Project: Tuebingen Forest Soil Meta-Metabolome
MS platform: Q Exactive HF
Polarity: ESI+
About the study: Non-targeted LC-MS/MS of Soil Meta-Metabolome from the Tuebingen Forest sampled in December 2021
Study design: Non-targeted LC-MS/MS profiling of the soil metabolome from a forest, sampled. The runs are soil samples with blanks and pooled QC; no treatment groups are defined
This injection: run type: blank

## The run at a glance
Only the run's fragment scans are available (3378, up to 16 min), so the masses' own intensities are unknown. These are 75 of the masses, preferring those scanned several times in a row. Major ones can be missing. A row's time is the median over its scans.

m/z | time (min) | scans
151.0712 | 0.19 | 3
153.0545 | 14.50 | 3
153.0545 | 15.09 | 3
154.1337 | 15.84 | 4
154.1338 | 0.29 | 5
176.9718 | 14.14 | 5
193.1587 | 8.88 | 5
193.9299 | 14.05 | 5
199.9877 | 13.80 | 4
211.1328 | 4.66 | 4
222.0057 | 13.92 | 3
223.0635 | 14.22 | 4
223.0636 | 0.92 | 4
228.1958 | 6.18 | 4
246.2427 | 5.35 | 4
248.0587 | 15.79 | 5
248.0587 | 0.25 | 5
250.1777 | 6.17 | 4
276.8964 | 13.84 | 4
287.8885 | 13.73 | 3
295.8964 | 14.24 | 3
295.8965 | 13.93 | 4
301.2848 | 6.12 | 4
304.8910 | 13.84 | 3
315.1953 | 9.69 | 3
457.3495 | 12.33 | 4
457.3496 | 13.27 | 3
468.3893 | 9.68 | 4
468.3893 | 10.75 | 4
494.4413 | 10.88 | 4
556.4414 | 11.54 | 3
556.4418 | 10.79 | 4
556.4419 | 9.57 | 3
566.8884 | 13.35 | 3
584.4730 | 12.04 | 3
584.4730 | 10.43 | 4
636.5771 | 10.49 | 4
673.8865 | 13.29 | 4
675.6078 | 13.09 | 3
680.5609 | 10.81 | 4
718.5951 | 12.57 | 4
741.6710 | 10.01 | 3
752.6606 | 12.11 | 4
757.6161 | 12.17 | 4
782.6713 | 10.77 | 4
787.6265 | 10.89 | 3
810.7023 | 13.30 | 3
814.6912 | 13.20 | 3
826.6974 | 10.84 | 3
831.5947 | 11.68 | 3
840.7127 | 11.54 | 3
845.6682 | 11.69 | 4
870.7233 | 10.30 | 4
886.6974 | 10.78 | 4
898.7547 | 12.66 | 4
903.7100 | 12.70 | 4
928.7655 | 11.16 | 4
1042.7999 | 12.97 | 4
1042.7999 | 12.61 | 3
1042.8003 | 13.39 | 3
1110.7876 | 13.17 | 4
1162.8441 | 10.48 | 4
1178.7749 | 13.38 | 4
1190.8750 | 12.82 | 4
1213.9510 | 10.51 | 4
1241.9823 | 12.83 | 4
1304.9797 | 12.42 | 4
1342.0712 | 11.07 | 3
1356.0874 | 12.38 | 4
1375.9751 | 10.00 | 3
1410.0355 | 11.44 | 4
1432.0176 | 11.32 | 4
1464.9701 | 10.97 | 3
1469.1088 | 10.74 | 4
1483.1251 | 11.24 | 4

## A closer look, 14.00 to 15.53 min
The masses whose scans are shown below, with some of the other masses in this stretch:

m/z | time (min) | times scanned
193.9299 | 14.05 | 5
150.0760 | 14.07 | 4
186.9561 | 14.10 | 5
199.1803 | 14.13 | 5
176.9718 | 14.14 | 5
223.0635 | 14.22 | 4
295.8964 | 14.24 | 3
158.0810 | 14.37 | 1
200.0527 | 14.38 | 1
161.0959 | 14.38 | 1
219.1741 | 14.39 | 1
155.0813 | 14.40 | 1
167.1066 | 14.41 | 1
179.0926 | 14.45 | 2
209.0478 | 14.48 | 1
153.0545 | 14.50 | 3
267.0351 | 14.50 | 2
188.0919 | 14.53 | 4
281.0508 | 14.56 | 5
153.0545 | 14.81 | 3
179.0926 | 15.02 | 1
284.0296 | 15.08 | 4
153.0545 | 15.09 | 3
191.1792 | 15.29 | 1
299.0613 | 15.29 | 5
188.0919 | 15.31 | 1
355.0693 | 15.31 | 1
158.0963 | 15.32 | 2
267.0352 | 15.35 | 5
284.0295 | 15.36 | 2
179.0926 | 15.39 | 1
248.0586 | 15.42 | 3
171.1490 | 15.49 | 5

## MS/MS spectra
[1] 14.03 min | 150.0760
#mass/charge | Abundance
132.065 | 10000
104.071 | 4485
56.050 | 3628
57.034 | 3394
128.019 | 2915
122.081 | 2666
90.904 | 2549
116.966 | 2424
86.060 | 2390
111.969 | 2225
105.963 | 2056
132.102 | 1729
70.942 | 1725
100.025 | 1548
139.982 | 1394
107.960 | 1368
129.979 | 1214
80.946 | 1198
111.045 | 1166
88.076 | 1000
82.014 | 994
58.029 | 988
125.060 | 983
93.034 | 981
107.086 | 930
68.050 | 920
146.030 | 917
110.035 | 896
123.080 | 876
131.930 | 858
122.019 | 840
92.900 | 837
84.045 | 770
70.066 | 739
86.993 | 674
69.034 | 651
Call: Ion C5H12NO4+, likely [M+H]+ of C5H11NO4; structure open. Estimated probability 0.93.
Peaks: 132.065 C5H10NO3+ loss of H2O; 122.081 C4H12NO3+ loss of CO; 104.071 C4H10NO2+ loss of CH2O2; 88.076 C4H10NO+ loss of CH2O3; 86.060 C4H8NO+ loss of CH2O2 + H2O; 84.045 C4H6NO+; 70.066 C4H8N+ loss of CH4O4; 69.034 C4H5O+; 68.050 C4H6N+; 58.029 C2H4NO+ loss of C3H8O3; 57.034 C3H5O+ loss of C2H7NO3; 56.050 C3H6N+ loss of C2H6O4

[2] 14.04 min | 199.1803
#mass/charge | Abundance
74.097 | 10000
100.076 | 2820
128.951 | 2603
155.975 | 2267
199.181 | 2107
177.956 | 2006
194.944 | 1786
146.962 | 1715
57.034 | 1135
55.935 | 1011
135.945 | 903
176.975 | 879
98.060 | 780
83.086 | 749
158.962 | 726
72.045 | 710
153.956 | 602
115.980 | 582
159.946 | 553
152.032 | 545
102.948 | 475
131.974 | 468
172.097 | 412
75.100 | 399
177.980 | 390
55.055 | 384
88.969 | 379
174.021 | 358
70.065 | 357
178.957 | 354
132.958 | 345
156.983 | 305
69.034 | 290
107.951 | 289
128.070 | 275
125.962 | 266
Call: Ion C11H23N2O+, likely [M+H]+ of C11H22N2O; structure open. Estimated probability 0.92. Class: Organic carbonic acids and derivatives.
Structure candidates for C11H22N2O [M+H]+, most likely first: 3-cyclohexyl-1,1-diethylurea, CCN(CC)C(=O)NC1CCCCC1, p=45%; other, p=55%
Peaks: 199.181 precursor; 100.076 C5H10NO+ loss of C6H13N; 98.060 C5H8NO+ loss of C6H15N; 83.086 C6H11+ loss of C5H12N2O; 74.097 C4H12N+ loss of C7H11NO; 72.045 C3H6NO+ loss of C8H17N; 57.034 C3H5O+ loss of C8H18N2

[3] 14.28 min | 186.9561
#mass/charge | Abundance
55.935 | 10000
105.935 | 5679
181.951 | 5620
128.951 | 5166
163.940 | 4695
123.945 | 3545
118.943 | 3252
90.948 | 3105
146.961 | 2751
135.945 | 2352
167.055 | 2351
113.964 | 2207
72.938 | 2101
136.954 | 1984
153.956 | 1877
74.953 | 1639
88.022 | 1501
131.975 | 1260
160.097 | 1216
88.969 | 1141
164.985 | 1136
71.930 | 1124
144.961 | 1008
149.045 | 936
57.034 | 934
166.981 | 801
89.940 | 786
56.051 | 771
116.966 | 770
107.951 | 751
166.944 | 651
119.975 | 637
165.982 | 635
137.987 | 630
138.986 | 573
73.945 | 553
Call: Reads as inorganic or metal-containing ion. Estimated probability 0.80.

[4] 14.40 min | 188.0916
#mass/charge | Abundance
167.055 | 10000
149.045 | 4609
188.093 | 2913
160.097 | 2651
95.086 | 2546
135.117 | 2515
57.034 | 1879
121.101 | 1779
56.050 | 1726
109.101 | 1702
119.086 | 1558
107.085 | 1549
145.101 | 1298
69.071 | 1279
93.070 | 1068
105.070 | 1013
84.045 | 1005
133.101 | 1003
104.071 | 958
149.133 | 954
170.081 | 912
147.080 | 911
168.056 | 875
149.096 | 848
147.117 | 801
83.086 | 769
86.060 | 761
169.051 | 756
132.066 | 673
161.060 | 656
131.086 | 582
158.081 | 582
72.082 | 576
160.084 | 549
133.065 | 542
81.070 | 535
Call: Ion C8H14NO4+, likely [M+H]+ of C8H13NO4; structure open. Some main peaks are unassigned, so the spectrum may be mixed.

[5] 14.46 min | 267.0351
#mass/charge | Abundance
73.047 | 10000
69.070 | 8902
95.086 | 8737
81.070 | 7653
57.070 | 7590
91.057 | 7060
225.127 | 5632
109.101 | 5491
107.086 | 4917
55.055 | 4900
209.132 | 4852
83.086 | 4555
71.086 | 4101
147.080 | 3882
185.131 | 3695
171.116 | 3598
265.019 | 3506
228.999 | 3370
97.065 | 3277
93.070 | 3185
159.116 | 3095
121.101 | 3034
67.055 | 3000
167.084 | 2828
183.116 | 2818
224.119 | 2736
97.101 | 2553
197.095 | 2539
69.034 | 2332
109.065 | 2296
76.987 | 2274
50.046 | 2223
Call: Fragments with one fitting formula: 57.070 C4H9+.

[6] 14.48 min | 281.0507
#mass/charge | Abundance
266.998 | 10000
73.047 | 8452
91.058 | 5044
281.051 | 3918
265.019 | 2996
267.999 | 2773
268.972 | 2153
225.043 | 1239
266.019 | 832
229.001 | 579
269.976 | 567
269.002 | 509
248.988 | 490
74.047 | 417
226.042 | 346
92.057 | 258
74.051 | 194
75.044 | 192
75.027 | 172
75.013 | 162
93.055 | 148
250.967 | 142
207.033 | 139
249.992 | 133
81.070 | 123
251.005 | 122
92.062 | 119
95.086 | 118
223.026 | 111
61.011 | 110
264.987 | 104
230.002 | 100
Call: Reads as siloxane background ion. Estimated probability 0.95.

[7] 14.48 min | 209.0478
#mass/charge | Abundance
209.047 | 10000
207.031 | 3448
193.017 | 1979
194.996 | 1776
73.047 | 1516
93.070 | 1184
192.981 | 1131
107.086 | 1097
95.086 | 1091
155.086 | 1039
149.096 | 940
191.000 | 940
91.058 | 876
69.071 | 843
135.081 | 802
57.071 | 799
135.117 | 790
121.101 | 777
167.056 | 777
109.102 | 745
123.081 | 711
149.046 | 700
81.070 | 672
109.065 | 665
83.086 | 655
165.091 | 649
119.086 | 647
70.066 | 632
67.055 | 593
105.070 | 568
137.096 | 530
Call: Reads as siloxane background ion. A better scan would help confirm this. Estimated probability 0.93.

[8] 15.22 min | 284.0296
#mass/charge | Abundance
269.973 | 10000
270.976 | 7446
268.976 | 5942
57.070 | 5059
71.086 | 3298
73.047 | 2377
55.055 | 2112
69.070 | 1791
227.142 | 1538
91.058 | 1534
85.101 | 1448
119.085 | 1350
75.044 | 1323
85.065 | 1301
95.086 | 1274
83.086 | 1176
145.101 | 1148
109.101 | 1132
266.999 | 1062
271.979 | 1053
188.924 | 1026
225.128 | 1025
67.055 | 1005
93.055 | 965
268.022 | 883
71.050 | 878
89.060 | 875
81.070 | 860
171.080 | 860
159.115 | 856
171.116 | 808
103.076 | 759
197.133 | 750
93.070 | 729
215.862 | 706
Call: Fragments with one fitting formula: 93.055 C3H9O3+, 83.086 C6H11+, 81.070 C6H9+, 75.044 C3H7O2+, 71.086 C5H11+, 69.070 C5H9+, 67.055 C5H7+, 57.070 C4H9+.

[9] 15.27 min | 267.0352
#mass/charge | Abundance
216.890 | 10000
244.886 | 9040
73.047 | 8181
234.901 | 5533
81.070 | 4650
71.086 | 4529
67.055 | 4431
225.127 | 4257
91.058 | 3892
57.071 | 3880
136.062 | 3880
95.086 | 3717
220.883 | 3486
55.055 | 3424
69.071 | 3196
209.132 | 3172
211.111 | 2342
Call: Not annotated.

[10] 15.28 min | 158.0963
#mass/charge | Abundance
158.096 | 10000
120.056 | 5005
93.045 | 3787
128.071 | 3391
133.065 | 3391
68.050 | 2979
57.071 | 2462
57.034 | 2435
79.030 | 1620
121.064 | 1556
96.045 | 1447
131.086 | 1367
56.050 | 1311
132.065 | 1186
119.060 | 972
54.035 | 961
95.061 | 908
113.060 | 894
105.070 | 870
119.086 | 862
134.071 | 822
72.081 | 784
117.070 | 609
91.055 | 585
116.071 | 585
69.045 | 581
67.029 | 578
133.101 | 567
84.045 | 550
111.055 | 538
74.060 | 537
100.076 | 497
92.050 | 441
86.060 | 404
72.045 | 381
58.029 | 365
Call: Losses from the precursor: HCN to 131.086. Fragments with one fitting formula: 131.086 C10H11+, 119.086 C9H11+, 117.070 C9H9+, 105.070 C8H9+, 92.050 C6H6N+, 91.055 C7H7+, 68.050 C4H6N+.

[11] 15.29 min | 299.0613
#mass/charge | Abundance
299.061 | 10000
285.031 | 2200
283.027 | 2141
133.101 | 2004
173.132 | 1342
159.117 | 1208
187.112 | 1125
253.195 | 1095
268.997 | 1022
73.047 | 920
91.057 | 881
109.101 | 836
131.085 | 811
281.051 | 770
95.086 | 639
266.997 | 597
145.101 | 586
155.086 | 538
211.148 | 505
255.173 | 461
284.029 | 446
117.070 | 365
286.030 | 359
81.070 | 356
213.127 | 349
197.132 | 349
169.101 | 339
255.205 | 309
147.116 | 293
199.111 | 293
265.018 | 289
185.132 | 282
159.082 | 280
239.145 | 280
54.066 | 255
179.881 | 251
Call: Losses from the precursor: H2O to 281.051. Fragments with one fitting formula: 95.086 C7H11+, 81.070 C6H9+.

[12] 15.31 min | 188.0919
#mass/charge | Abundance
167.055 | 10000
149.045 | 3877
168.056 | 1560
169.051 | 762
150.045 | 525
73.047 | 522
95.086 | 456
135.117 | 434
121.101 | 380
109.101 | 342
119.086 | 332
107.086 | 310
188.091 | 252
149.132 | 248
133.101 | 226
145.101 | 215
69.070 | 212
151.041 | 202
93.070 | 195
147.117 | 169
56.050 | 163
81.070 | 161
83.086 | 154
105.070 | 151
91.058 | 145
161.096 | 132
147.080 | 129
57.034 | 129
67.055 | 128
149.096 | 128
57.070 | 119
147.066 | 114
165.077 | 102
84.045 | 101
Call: Reads as siloxane background ion. Estimated probability 0.95.

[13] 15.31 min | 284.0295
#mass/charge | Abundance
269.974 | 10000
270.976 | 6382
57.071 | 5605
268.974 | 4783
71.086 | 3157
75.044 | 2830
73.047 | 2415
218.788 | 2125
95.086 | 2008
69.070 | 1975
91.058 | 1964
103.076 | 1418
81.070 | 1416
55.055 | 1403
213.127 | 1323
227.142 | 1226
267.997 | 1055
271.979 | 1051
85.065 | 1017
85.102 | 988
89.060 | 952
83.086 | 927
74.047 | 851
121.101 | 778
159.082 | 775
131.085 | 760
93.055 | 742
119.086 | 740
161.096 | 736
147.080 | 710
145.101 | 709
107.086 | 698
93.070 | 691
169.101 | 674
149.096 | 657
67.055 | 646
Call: Fragments with one fitting formula: 93.055 C3H9O3+, 83.086 C6H11+, 81.070 C6H9+, 75.044 C3H7O2+, 71.086 C5H11+, 69.070 C5H9+, 67.055 C5H7+.

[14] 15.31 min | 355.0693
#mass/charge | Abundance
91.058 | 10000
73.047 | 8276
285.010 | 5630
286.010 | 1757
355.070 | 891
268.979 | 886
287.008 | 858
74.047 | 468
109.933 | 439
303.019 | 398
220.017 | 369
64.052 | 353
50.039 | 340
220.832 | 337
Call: Reads as siloxane background ion. Estimated probability 0.95.

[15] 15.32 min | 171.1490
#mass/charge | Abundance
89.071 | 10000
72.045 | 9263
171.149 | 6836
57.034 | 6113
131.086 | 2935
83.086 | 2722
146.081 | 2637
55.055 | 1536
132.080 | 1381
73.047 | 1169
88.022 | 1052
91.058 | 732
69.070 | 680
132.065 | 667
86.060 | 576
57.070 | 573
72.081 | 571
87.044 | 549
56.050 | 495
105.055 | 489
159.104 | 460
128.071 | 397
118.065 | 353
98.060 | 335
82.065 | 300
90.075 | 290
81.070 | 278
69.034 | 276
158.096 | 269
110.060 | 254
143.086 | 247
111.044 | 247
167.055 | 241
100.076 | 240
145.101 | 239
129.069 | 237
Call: Ion C9H19N2O+, likely [M+H]+ of C9H18N2O; structure open. Estimated probability 0.75.
Peaks: 171.149 precursor; 89.071 C3H9N2O+ loss of C6H10; 86.060 C4H8NO+ loss of C5H11N; 83.086 C6H11+ loss of C3H8N2O; 72.081 C4H10N+ loss of C5H9NO; 72.045 C3H6NO+ loss of C6H13N; 69.070 C5H9+ loss of C4H10N2O; 57.070 C4H9+ loss of C5H10N2O; 57.034 C3H5O+ loss of C6H14N2; 56.050 C3H6N+ loss of C6H13NO; 55.055 C4H7+ loss of C5H12N2O

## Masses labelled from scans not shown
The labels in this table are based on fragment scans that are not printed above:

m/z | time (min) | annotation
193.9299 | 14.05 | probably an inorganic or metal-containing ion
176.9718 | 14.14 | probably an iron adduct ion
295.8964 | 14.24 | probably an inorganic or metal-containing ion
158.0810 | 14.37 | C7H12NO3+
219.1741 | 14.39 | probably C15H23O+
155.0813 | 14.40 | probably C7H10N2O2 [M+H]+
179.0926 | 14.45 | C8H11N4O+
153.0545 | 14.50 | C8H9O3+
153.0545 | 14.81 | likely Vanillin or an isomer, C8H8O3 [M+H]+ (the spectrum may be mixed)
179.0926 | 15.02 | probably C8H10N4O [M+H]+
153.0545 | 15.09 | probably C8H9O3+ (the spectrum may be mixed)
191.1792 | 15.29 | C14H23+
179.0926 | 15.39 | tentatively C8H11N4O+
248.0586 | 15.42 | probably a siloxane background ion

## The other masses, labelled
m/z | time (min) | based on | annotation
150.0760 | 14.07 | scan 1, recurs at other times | probably C5H11NO4 [M+H]+ (perhaps background, or a peak's tail)
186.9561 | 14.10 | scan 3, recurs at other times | probably an inorganic or metal-containing ion (perhaps background, or a peak's tail)
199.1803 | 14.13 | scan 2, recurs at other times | probably C11H22N2O [M+H]+ (perhaps background, or a peak's tail)
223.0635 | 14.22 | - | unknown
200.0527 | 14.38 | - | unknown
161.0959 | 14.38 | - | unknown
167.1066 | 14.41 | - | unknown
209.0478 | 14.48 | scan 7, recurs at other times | probably a siloxane background ion (perhaps background, or a peak's tail)
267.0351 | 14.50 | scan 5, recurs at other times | unknown (perhaps background, or a peak's tail)
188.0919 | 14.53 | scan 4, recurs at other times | probably C8H13NO4 [M+H]+ (the spectrum may be mixed) (perhaps background, or a peak's tail)
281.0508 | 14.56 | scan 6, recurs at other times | probably a siloxane background ion (perhaps background, or a peak's tail)
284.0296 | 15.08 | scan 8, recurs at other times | unknown (perhaps background, or a peak's tail)
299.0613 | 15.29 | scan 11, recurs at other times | unknown (perhaps background, or a peak's tail)
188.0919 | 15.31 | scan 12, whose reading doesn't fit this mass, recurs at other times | unknown (perhaps background, or a peak's tail)
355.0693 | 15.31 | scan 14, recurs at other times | probably a siloxane background ion (perhaps background, or a peak's tail)
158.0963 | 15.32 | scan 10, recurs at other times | unknown (perhaps background, or a peak's tail)
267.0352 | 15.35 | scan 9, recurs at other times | unknown (perhaps background, or a peak's tail)
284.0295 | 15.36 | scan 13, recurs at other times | unknown (perhaps background, or a peak's tail)
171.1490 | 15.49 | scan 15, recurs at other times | probably C9H18N2O [M+H]+ (perhaps background, or a peak's tail)